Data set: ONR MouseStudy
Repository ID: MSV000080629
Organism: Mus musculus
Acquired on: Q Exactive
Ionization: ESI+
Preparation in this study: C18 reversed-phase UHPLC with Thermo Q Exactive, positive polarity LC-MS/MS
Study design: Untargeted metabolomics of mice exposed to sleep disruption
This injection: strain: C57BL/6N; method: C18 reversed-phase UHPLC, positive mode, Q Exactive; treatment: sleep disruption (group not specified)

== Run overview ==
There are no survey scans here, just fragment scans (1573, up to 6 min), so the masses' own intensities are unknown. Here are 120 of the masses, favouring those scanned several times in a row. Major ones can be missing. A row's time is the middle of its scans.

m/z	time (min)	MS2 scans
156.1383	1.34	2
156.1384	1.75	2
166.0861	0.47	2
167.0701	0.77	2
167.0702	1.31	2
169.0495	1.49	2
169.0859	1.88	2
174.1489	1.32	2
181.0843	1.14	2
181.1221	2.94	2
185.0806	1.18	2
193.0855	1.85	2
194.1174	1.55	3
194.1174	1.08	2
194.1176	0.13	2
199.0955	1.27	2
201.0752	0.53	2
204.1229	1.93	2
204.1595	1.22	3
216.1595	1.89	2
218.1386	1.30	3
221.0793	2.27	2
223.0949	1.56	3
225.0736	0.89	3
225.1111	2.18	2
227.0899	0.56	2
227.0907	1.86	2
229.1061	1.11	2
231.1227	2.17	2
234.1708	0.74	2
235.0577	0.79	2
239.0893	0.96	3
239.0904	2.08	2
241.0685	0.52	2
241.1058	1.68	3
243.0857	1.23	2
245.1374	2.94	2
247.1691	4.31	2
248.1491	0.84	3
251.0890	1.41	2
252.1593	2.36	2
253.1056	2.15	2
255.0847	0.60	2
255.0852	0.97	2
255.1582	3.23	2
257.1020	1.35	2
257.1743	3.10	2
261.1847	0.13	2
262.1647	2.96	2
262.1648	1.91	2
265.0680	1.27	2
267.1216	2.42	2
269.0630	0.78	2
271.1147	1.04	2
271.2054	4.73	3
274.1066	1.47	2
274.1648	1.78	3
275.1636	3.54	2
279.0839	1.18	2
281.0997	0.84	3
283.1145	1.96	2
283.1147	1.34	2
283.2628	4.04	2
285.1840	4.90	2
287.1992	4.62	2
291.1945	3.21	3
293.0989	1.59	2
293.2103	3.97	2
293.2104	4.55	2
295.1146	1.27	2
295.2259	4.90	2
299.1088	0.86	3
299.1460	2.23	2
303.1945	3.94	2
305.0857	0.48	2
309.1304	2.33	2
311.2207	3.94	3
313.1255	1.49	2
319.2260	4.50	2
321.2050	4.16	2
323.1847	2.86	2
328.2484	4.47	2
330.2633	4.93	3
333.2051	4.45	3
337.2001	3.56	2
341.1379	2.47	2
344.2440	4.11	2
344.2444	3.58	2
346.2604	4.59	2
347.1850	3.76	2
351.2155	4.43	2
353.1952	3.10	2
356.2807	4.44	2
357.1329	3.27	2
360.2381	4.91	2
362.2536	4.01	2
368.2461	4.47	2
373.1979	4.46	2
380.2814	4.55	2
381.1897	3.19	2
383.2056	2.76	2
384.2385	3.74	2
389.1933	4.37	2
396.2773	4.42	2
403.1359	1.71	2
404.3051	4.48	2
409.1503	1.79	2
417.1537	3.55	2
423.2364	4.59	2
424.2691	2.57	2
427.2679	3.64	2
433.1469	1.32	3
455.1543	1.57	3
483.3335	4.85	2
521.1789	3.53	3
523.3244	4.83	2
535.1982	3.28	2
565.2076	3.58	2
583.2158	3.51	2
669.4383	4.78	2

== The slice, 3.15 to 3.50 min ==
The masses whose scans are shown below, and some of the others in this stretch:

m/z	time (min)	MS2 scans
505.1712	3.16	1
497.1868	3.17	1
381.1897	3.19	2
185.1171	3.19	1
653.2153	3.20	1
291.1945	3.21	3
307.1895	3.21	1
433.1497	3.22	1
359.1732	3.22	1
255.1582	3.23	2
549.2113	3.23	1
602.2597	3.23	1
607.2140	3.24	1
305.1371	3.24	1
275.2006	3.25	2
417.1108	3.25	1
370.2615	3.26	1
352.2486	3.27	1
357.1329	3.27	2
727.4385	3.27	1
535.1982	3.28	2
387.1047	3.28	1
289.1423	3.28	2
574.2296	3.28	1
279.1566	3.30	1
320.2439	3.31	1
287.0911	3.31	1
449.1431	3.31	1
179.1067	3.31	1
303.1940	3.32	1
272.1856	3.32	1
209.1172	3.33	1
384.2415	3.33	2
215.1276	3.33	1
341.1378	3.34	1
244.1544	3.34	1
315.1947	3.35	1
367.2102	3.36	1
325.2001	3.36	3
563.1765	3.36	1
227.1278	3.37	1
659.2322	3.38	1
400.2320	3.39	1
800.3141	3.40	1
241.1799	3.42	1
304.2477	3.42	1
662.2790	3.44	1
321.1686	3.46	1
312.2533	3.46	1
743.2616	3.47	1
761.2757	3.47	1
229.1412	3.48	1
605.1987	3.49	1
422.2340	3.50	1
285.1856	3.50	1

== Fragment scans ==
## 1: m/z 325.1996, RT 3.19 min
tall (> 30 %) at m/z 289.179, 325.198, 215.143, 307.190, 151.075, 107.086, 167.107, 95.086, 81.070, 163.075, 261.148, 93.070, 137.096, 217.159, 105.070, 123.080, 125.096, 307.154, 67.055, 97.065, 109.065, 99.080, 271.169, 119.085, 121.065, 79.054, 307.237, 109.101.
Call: Tentative composition C18H29O5+. A better scan would help confirm this.
Peaks: m/z 325.198 precursor; m/z 307.190 C18H27O4+ (loss of H2O); m/z 289.179 C18H25O3+ (loss of 2 H2O); m/z 271.169 C18H23O2+ (loss of 3 H2O); m/z 261.148 C16H21O3+; m/z 217.159 C15H21O+ (loss of C3H8O4); m/z 215.143 C15H19O+; m/z 167.107 C10H15O2+ (loss of C8H14O3); m/z 163.075 C10H11O2+ (loss of C8H18O3); m/z 151.075 C9H11O2+ (loss of C9H18O3); m/z 137.096 C9H13O+ (loss of C9H16O4); m/z 125.096 C8H13O+; m/z 123.080 C8H11O+; m/z 121.065 C8H9O+; m/z 119.085 C9H11+; m/z 109.101 C8H13+; m/z 109.065 C7H9O+; m/z 107.086 C8H11+; m/z 105.070 C8H9+; m/z 99.080 C6H11O+; m/z 97.065 C6H9O+; m/z 95.086 C7H11+; m/z 93.070 C7H9+; m/z 81.070 C6H9+; m/z 79.054 C6H7+; m/z 67.055 C5H7+

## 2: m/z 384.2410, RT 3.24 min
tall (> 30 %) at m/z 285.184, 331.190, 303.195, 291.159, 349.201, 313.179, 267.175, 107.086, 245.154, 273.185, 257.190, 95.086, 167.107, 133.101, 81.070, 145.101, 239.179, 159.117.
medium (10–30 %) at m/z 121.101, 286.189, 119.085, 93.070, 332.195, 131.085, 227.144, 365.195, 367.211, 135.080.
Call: By mass alone: 159.117 C12H15+, 145.101 C11H13+, 131.085 C10H11+, 119.085 C9H11+, 107.086 C8H11+, 95.086 C7H11+, 93.070 C7H9+, 81.070 C6H9+.

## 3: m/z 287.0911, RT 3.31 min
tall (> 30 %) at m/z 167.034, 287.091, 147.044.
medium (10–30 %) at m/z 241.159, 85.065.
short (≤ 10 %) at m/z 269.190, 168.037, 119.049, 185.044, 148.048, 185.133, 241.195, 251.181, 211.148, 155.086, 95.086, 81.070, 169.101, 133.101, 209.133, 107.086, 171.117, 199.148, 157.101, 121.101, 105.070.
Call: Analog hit: 5-hydroxy-7-methoxy-2-phenyl-2,3-dihydrochromen-4-one | COc1cc(O)c2c(c1)OC(c1ccccc1)CC2=O | [M+H]+ | delta +15.9949 | +O. That gives C16H14O5 ([M+H]+). Reads as an extra oxygen (hydroxylated or oxidized form). The formula is firmer than the structure.
Peaks: m/z 287.091 precursor; m/z 185.044 C8H9O5+ (loss of C8H6); m/z 171.117 C13H15+ (loss of C3O5); m/z 169.101 C13H13+ (loss of C3H2O5); m/z 167.034 C8H7O4+ (loss of C8H8O); m/z 155.086 C12H11+ (loss of C4H4O5); m/z 147.044 C9H7O2+ (loss of C7H8O3); m/z 119.049 C8H7O+ (loss of C8H8O4); m/z 107.086 C8H11+ (loss of C8H4O5); m/z 105.070 C8H9+ (loss of C8H6O5); m/z 85.065 C5H9O+; m/z 81.070 C6H9+

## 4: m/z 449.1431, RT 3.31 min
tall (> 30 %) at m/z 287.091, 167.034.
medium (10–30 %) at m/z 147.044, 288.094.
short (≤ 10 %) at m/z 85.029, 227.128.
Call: Level 3: related to the [M+H]+ ion of naringenin-7-O-glucoside, O=C1CC(c2ccc(O)cc2)Oc2cc(OC3OC(CO)C(O)C(O)C3O)cc(O)c21, with +CH2 (+14.0157 Da). Formula C22H24O10, [M+H]+. Reads as one more CH2 (methylated form or homolog). Treat the relationship as a lead only.
Peaks: m/z 287.091 C16H15O5+ (loss of C6H10O5); m/z 167.034 C8H7O4+; m/z 147.044 C9H7O2+; m/z 85.029 C4H5O2+

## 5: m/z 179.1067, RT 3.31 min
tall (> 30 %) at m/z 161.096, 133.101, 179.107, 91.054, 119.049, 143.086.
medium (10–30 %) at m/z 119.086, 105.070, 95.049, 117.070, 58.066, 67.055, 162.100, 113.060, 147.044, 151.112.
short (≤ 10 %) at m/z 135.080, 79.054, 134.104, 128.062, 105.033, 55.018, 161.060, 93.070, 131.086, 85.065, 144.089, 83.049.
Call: Ion formula C11H15O2+; adduct and structure open. Possibly formed in the source.
Peaks: m/z 179.107 precursor; m/z 161.096 C11H13O+ (loss of H2O); m/z 151.112 C10H15O+ (loss of CO); m/z 143.086 C11H11+ (loss of 2 H2O); m/z 135.080 C9H11O+ (loss of C2H4O); m/z 131.086 C10H11+ (loss of CH4O2); m/z 119.086 C9H11+ (loss of C2H4O2); m/z 119.049 C8H7O+ (loss of C3H8O); m/z 117.070 C9H9+ (loss of C2H6O2); m/z 113.060 C6H9O2+ (loss of C5H6); m/z 105.070 C8H9+ (loss of C3H6O2); m/z 105.033 C7H5O+ (loss of C4H10O); m/z 95.049 C6H7O+ (loss of C5H8O); m/z 93.070 C7H9+ (loss of C4H6O2); m/z 91.054 C7H7+ (loss of C4H8O2); m/z 85.065 C5H9O+ (loss of C6H6O); m/z 83.049 C5H7O+ (loss of C6H8O); m/z 79.054 C6H7+ (loss of C5H8O2); m/z 67.055 C5H7+ (loss of C6H8O2); m/z 55.018 C3H3O+ (loss of C8H12O)

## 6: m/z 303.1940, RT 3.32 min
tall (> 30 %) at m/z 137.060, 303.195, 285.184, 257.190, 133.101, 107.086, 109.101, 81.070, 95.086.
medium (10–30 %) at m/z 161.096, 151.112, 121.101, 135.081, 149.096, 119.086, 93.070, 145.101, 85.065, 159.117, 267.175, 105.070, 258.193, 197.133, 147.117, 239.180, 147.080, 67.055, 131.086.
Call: Ion formula C19H27O3+; adduct and structure open.
Peaks: m/z 303.195 precursor; m/z 285.184 C19H25O2+ (loss of H2O); m/z 267.175 C19H23O+ (loss of 2 H2O); m/z 257.190 C18H25O+ (loss of CH2O2); m/z 239.180 C18H23+ (loss of CH2O2 + H2O); m/z 197.133 C15H17+ (loss of C4H10O3); m/z 161.096 C11H13O+ (loss of C8H14O2); m/z 159.117 C12H15+ (loss of C7H12O3); m/z 151.112 C10H15O+ (loss of C9H12O2); m/z 149.096 C10H13O+ (loss of C9H14O2); m/z 147.117 C11H15+ (loss of C8H12O3); m/z 147.080 C10H11O+ (loss of C9H16O2); m/z 145.101 C11H13+ (loss of C8H14O3); m/z 137.060 C8H9O2+ (loss of C11H18O); m/z 135.081 C9H11O+ (loss of C10H16O2); m/z 131.086 C10H11+ (loss of C9H16O3); m/z 119.086 C9H11+ (loss of C10H16O3); m/z 109.101 C8H13+ (loss of C11H14O3); m/z 107.086 C8H11+ (loss of C11H16O3); m/z 105.070 C8H9+ (loss of C11H18O3); m/z 95.086 C7H11+; m/z 93.070 C7H9+; m/z 85.065 C5H9O+; m/z 81.070 C6H9+; m/z 67.055 C5H7+

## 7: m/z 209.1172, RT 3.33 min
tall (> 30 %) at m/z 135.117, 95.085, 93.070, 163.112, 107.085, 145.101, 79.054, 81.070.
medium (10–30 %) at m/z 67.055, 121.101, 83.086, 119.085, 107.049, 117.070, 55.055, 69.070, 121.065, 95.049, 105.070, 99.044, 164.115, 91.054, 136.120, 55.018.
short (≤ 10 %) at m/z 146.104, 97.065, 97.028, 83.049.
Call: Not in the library, but it fragments like Dihydroactinidiolide (CC1(C)CCCC2(C)OC(=O)C=C12) offset by +27.9949 = +CO. Likely C12H16O3, observed as [M+H]+. The formula is firmer than the structure.
Peaks: m/z 163.112 C11H15O+ (loss of CH2O2); m/z 145.101 C11H13+ (loss of CH2O2 + H2O); m/z 135.117 C10H15+ (loss of C2H2O3); m/z 121.065 C8H9O+ (loss of C4H8O2); m/z 119.085 C9H11+ (loss of C3H6O3); m/z 117.070 C9H9+ (loss of C3H8O3); m/z 107.085 C8H11+ (loss of C4H6O3); m/z 107.049 C7H7O+ (loss of C5H10O2); m/z 105.070 C8H9+ (loss of C4H8O3); m/z 97.065 C6H9O+ (loss of C6H8O2); m/z 97.028 C5H5O2+ (loss of C7H12O); m/z 95.085 C7H11+ (loss of C5H6O3); m/z 95.049 C6H7O+ (loss of C6H10O2); m/z 93.070 C7H9+ (loss of C5H8O3); m/z 91.054 C7H7+ (loss of C5H10O3); m/z 83.049 C5H7O+ (loss of C7H10O2); m/z 81.070 C6H9+ (loss of C6H8O3); m/z 79.054 C6H7+ (loss of C6H10O3); m/z 69.070 C5H9+ (loss of C7H8O3); m/z 67.055 C5H7+ (loss of C7H10O3); m/z 55.055 C4H7+ (loss of C8H10O3); m/z 55.018 C3H3O+ (loss of C9H14O2)

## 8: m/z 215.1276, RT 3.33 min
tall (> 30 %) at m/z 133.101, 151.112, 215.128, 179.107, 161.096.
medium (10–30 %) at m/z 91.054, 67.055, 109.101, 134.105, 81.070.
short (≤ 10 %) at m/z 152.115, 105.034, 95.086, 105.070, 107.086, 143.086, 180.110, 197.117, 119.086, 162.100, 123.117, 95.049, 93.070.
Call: A weak lead: FA 11:2;O2, C11H18O4, [M+H]+.
Peaks: m/z 215.128 precursor; m/z 197.117 C11H17O3+ (loss of H2O); m/z 179.107 C11H15O2+ (loss of 2 H2O); m/z 161.096 C11H13O+ (loss of 3 H2O); m/z 151.112 C10H15O+ (loss of CH2O2 + H2O); m/z 143.086 C11H11+; m/z 123.117 C9H15+ (loss of C2H4O4); m/z 119.086 C9H11+; m/z 109.101 C8H13+ (loss of C3H6O4); m/z 107.086 C8H11+ (loss of C3H8O4); m/z 105.070 C8H9+; m/z 105.034 C7H5O+; m/z 95.086 C7H11+ (loss of C4H8O4); m/z 95.049 C6H7O+ (loss of C5H12O3); m/z 93.070 C7H9+ (loss of C4H10O4); m/z 91.054 C7H7+; m/z 81.070 C6H9+ (loss of C5H10O4); m/z 67.055 C5H7+ (loss of C6H12O4)

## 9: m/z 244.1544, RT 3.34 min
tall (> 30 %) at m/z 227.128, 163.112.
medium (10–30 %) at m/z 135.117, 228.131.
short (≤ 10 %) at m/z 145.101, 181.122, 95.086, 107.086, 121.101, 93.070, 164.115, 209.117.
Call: Likely formula C12H18O4 ([M+NH4]+, ion C12H22NO4+).
Peaks: m/z 227.128 C12H19O4+ (loss of NH3); m/z 209.117 C12H17O3+ (loss of H2O + NH3); m/z 181.122 C11H17O2+ (loss of CH5NO2); m/z 163.112 C11H15O+; m/z 145.101 C11H13+; m/z 135.117 C10H15+ (loss of C2H7NO4); m/z 107.086 C8H11+ (loss of C4H11NO4); m/z 95.086 C7H11+ (loss of C5H11NO4); m/z 93.070 C7H9+ (loss of C5H13NO4)

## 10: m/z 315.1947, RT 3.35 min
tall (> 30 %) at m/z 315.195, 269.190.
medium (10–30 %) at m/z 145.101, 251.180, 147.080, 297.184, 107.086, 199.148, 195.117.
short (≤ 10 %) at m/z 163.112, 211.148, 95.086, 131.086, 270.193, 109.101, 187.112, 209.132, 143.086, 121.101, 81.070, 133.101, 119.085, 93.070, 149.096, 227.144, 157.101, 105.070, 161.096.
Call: Ion formula C20H27O3+; adduct and structure open.
Peaks: m/z 315.195 precursor; m/z 297.184 C20H25O2+ (loss of H2O); m/z 269.190 C19H25O+ (loss of CH2O2); m/z 251.180 C19H23+ (loss of CH2O2 + H2O); m/z 227.144 C16H19O+ (loss of C4H8O2); m/z 211.148 C16H19+ (loss of C4H8O3); m/z 209.132 C16H17+ (loss of C4H10O3); m/z 199.148 C15H19+ (loss of C5H8O3); m/z 195.117 C15H15+ (loss of C5H12O3); m/z 187.112 C13H15O+ (loss of C7H12O2); m/z 163.112 C11H15O+ (loss of C9H12O2); m/z 161.096 C11H13O+ (loss of C9H14O2); m/z 157.101 C12H13+ (loss of C8H14O3); m/z 149.096 C10H13O+ (loss of C10H14O2); m/z 147.080 C10H11O+ (loss of C10H16O2); m/z 145.101 C11H13+ (loss of C9H14O3); m/z 143.086 C11H11+ (loss of C9H16O3); m/z 131.086 C10H11+ (loss of C10H16O3); m/z 119.085 C9H11+ (loss of C11H16O3); m/z 109.101 C8H13+; m/z 107.086 C8H11+; m/z 105.070 C8H9+; m/z 95.086 C7H11+; m/z 93.070 C7H9+; m/z 81.070 C6H9+

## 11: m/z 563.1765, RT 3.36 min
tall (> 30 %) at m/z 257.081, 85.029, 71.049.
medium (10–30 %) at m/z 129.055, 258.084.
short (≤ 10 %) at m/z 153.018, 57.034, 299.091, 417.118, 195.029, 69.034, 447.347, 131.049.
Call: Likely formula C27H30O13 ([M+H]+, ion C27H31O13+).
Peaks: m/z 417.118 C21H21O9+ (loss of C6H10O4); m/z 299.091 C17H15O5+; m/z 257.081 C15H13O4+; m/z 195.029 C9H7O5+; m/z 153.018 C7H5O4+; m/z 131.049 C9H7O+; m/z 129.055 C6H9O3+; m/z 85.029 C4H5O2+; m/z 71.049 C4H7O+; m/z 69.034 C4H5O+; m/z 57.034 C3H5O+

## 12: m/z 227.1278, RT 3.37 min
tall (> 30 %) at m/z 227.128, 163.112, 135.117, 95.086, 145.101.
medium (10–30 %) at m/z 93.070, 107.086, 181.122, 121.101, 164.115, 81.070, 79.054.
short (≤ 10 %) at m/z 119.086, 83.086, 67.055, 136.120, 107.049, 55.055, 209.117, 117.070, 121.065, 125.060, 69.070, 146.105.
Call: Elutes with scan 9, and together they fit one molecule, C12H18O4, as [M+NH4]+ there and [M+H]+ here. That would make the ion C12H19O4+.
Peaks: m/z 227.128 precursor; m/z 209.117 C12H17O3+ (loss of H2O); m/z 181.122 C11H17O2+ (loss of CH2O2); m/z 163.112 C11H15O+ (loss of CH2O2 + H2O); m/z 145.101 C11H13+; m/z 135.117 C10H15+ (loss of C2H4O4); m/z 125.060 C7H9O2+ (loss of C5H10O2); m/z 121.065 C8H9O+ (loss of C4H10O3); m/z 119.086 C9H11+ (loss of C3H8O4); m/z 117.070 C9H9+; m/z 107.086 C8H11+ (loss of C4H8O4); m/z 107.049 C7H7O+ (loss of C5H12O3); m/z 95.086 C7H11+ (loss of C5H8O4); m/z 93.070 C7H9+ (loss of C5H10O4); m/z 83.086 C6H11+ (loss of C6H8O4); m/z 81.070 C6H9+ (loss of C6H10O4); m/z 79.054 C6H7+ (loss of C6H12O4); m/z 69.070 C5H9+ (loss of C7H10O4); m/z 67.055 C5H7+ (loss of C7H12O4); m/z 55.055 C4H7+ (loss of C8H12O4)

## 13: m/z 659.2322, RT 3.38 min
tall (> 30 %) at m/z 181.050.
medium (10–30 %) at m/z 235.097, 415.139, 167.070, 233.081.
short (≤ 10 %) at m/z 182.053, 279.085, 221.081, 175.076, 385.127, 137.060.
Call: Likely formula C33H38O14 ([M+H]+, ion C33H39O14+). Likely class: Furanoid lignans.
Peaks: m/z 415.139 C22H23O8+; m/z 385.127 C21H21O7+; m/z 279.085 C14H15O6+; m/z 235.097 C13H15O4+; m/z 233.081 C13H13O4+; m/z 221.081 C12H13O4+; m/z 181.050 C9H9O4+; m/z 175.076 C11H11O2+; m/z 167.070 C9H11O3+; m/z 137.060 C8H9O2+

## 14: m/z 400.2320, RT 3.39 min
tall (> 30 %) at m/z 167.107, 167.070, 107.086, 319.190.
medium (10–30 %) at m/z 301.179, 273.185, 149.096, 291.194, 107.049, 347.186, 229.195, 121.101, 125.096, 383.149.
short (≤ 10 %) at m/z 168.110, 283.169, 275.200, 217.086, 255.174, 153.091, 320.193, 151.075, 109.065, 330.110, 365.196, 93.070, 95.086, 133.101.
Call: Likely formula C20H30O7 ([M+NH4]+, ion C20H34NO7+).
Peaks: m/z 365.196 C20H29O6+ (loss of H2O + NH3); m/z 347.186 C20H27O5+ (loss of 2 H2O + NH3); m/z 319.190 C19H27O4+; m/z 301.179 C19H25O3+; m/z 291.194 C18H27O3+ (loss of C2H7NO4); m/z 283.169 C19H23O2+; m/z 275.200 C18H27O2+ (loss of C2H7NO5); m/z 273.185 C18H25O2+; m/z 255.174 C18H23O+; m/z 229.195 C17H25+ (loss of C3H9NO7); m/z 217.086 C13H13O3+; m/z 167.107 C10H15O2+; m/z 167.070 C9H11O3+; m/z 153.091 C9H13O2+; m/z 151.075 C9H11O2+; m/z 149.096 C10H13O+; m/z 125.096 C8H13O+; m/z 109.065 C7H9O+; m/z 107.086 C8H11+; m/z 107.049 C7H7O+; m/z 95.086 C7H11+; m/z 93.070 C7H9+

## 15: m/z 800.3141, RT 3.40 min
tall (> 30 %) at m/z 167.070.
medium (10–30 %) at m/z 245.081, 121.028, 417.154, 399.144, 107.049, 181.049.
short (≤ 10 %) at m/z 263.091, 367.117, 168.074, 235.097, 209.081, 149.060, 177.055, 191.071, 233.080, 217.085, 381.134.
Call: Likely formula C40H46O16 ([M+NH4]+, ion C40H50NO16+).
Possible structures for C40H46O16 [M+NH4]+ (probability): 16% G b S r S acetate, COc1cc(C(OC(C)=O)C(COC(C)=O)Oc2c(OC)cc(C3OCC4C(c5cc(OC)c(OC(C)=O)c(OC)c5)OCC34)cc2OC)ccc1OC(C)=O; 3% COc1cc(C2OCC3C(c4cc(OC)c(OC(COC(C)=O)C(OC(C)=O)c5cc(OC)c(OC(C)=O)c(OC)c5)c(OC)c4)OCC23)ccc1OC(C)=O (in silico); 81% something else
Peaks: m/z 417.154 C22H25O8+; m/z 399.144 C22H23O7+; m/z 381.134 C22H21O6+; m/z 367.117 C21H19O6+; m/z 263.091 C14H15O5+; m/z 245.081 C14H13O4+; m/z 235.097 C13H15O4+; m/z 233.080 C13H13O4+; m/z 217.085 C13H13O3+; m/z 209.081 C11H13O4+; m/z 191.071 C11H11O3+; m/z 181.049 C9H9O4+; m/z 177.055 C10H9O3+; m/z 167.070 C9H11O3+; m/z 149.060 C9H9O2+; m/z 121.028 C7H5O2+; m/z 107.049 C7H7O+

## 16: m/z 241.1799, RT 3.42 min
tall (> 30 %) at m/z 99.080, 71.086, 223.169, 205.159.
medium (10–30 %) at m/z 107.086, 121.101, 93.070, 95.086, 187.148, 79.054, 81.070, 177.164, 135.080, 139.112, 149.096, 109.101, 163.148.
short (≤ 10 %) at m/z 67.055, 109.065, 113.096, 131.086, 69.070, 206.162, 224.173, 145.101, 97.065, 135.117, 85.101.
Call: Ion formula C14H25O3+; adduct and structure open.
Peaks: m/z 223.169 C14H23O2+ (loss of H2O); m/z 205.159 C14H21O+ (loss of 2 H2O); m/z 187.148 C14H19+ (loss of 3 H2O); m/z 177.164 C13H21+ (loss of CH2O2 + H2O); m/z 163.148 C12H19+ (loss of C2H6O3); m/z 145.101 C11H13+; m/z 139.112 C9H15O+ (loss of C5H10O2); m/z 135.117 C10H15+ (loss of C4H10O3); m/z 131.086 C10H11+; m/z 113.096 C7H13O+ (loss of C7H12O2); m/z 109.101 C8H13+ (loss of C6H12O3); m/z 109.065 C7H9O+ (loss of C7H16O2); m/z 107.086 C8H11+ (loss of C6H14O3); m/z 99.080 C6H11O+ (loss of C8H14O2); m/z 97.065 C6H9O+ (loss of C8H16O2); m/z 95.086 C7H11+ (loss of C7H14O3); m/z 93.070 C7H9+ (loss of C7H16O3); m/z 85.101 C6H13+ (loss of C8H12O3); m/z 81.070 C6H9+ (loss of C8H16O3); m/z 79.054 C6H7+ (loss of C8H18O3); m/z 71.086 C5H11+ (loss of C9H14O3); m/z 69.070 C5H9+ (loss of C9H16O3); m/z 67.055 C5H7+ (loss of C9H18O3)

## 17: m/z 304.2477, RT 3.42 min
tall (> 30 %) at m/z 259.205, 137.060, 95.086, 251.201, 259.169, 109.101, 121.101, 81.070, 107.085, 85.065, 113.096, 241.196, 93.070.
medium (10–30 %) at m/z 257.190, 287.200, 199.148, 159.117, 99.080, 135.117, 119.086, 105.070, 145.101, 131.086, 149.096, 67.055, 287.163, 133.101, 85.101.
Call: By mass alone: 95.086 C7H11+, 93.070 C7H9+, 85.101 C6H13+, 81.070 C6H9+, 67.055 C5H7+.

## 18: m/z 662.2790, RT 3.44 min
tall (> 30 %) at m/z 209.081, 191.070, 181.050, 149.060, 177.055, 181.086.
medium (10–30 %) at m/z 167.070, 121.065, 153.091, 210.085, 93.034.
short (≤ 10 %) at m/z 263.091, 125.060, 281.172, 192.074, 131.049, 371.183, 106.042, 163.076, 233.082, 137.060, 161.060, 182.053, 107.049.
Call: Likely formula C33H40O13 ([M+NH4]+, ion C33H44NO13+).
Peaks: m/z 371.183 C22H27O5+; m/z 263.091 C14H15O5+; m/z 233.082 C13H13O4+; m/z 209.081 C11H13O4+; m/z 191.070 C11H11O3+; m/z 181.086 C10H13O3+; m/z 181.050 C9H9O4+; m/z 177.055 C10H9O3+; m/z 167.070 C9H11O3+; m/z 163.076 C10H11O2+; m/z 161.060 C10H9O2+; m/z 153.091 C9H13O2+; m/z 149.060 C9H9O2+; m/z 137.060 C8H9O2+; m/z 131.049 C9H7O+; m/z 125.060 C7H9O2+; m/z 121.065 C8H9O+; m/z 107.049 C7H7O+; m/z 93.034 C6H5O+

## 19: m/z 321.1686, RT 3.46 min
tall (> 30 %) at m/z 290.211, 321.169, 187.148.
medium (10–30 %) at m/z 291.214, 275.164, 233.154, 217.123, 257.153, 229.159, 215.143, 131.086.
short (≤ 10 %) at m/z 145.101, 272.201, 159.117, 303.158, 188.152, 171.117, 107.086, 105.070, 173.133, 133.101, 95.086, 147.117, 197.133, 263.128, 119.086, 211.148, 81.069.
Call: Likely formula C18H24O5 ([M+H]+, ion C18H25O5+).

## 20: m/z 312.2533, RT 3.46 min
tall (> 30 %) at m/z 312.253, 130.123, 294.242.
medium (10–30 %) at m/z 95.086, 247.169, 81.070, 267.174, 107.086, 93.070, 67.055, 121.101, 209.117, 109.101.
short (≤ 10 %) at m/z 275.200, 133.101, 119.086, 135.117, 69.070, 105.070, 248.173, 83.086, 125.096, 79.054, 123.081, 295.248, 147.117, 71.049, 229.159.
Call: Tentative composition C18H34NO3+.
Peaks: m/z 312.253 precursor; m/z 294.242 C18H32NO2+ (loss of H2O); m/z 147.117 C11H15+; m/z 135.117 C10H15+ (loss of C8H19NO3); m/z 130.123 C7H16NO+ (loss of C11H18O2); m/z 125.096 C8H13O+ (loss of C10H21NO2); m/z 123.081 C8H11O+ (loss of C10H23NO2); m/z 119.086 C9H11+; m/z 109.101 C8H13+; m/z 107.086 C8H11+; m/z 105.070 C8H9+; m/z 95.086 C7H11+; m/z 93.070 C7H9+; m/z 83.086 C6H11+; m/z 81.070 C6H9+; m/z 79.054 C6H7+; m/z 71.049 C4H7O+; m/z 69.070 C5H9+; m/z 67.055 C5H7+

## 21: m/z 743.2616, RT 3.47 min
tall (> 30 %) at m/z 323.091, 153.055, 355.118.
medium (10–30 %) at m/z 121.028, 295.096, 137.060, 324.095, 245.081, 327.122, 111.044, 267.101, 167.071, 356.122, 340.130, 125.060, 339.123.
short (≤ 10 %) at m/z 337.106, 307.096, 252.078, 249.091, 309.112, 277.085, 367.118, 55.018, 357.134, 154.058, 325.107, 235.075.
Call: By mass alone: 55.018 C3H3O+. Formula candidates: C30H47O21+ 0.09.

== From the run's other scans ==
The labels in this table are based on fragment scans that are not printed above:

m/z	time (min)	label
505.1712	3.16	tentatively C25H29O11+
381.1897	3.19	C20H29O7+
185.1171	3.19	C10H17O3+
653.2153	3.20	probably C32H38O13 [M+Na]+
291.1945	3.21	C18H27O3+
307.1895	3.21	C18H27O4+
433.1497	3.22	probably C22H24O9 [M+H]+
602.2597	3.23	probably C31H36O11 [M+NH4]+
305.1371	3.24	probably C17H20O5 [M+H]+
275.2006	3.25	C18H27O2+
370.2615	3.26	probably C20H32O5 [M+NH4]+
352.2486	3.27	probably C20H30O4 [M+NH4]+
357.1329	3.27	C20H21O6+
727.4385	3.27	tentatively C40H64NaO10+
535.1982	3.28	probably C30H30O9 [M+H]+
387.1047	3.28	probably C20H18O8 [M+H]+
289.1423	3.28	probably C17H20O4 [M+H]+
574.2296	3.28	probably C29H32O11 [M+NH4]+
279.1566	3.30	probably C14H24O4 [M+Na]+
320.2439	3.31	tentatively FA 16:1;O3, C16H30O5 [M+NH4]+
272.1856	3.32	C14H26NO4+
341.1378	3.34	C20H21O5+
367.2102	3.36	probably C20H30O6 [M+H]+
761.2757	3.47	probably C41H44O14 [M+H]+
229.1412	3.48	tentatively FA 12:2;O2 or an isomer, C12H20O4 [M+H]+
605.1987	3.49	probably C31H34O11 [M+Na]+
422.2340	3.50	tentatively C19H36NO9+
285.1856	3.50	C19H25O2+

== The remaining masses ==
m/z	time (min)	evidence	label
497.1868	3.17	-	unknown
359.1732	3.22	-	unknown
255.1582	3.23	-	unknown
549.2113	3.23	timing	probably [M+H-2H2O]+ of the molecule that gives 602.2597 (C31H36O11)
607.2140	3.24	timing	probably [M+Na]+ of the molecule that gives 602.2597 (C31H36O11)
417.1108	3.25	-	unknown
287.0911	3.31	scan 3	probably C16H14O5 [M+H]+
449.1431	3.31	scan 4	probably C22H24O10 [M+H]+
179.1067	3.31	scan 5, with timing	probably [M+H-2H2O]+ of the molecule that gives 215.1276 (tentatively FA 11:2;O2)
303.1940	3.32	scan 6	C19H27O3+
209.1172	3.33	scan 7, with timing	probably [M+H-H2O]+ of the molecule that gives 227.1278 (C12H18O4)
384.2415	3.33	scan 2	unknown
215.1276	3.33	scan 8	tentatively FA 11:2;O2, C11H18O4 [M+H]+
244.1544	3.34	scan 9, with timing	probably [M+NH4]+ of the molecule that gives 227.1278 (C12H18O4)
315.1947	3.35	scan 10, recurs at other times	C20H27O3+ (perhaps background, or a peak's tail)
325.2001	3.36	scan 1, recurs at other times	tentatively C18H29O5+ (perhaps background, or a peak's tail)
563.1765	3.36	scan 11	probably C27H30O13 [M+H]+
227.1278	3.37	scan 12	probably C12H18O4 [M+H]+
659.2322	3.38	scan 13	probably C33H38O14 [M+H]+
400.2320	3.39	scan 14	probably C20H30O7 [M+NH4]+
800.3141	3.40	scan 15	probably C40H46O16 [M+NH4]+
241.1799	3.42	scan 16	C14H25O3+
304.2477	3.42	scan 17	unknown
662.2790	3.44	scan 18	probably C33H40O13 [M+NH4]+
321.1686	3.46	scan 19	probably C18H24O5 [M+H]+
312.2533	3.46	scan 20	tentatively C18H34NO3+
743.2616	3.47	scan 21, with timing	probably [M+H-H2O]+ of the molecule that gives 761.2757 (C41H44O14)

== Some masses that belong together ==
- At 3.23 min, 3 masses probably come from one molecule, C31H36O11: 602.2597 [M+NH4]+, 607.2140 [M+Na]+ and 549.2113 [M+H-2H2O]+.
- At 3.33 min, 2 masses probably come from one molecule, tentatively FA 11:2;O2 (C11H18O4): 215.1276 [M+H]+ and 179.1067 [M+H-2H2O]+.
- At 3.37 min, 3 masses probably come from one molecule, C12H18O4: 227.1278 [M+H]+, 244.1544 [M+NH4]+ and 209.1172 [M+H-H2O]+.
- At 3.47 min, 2 masses probably come from one molecule, C41H44O14: 761.2757 [M+H]+ and 743.2616 [M+H-H2O]+.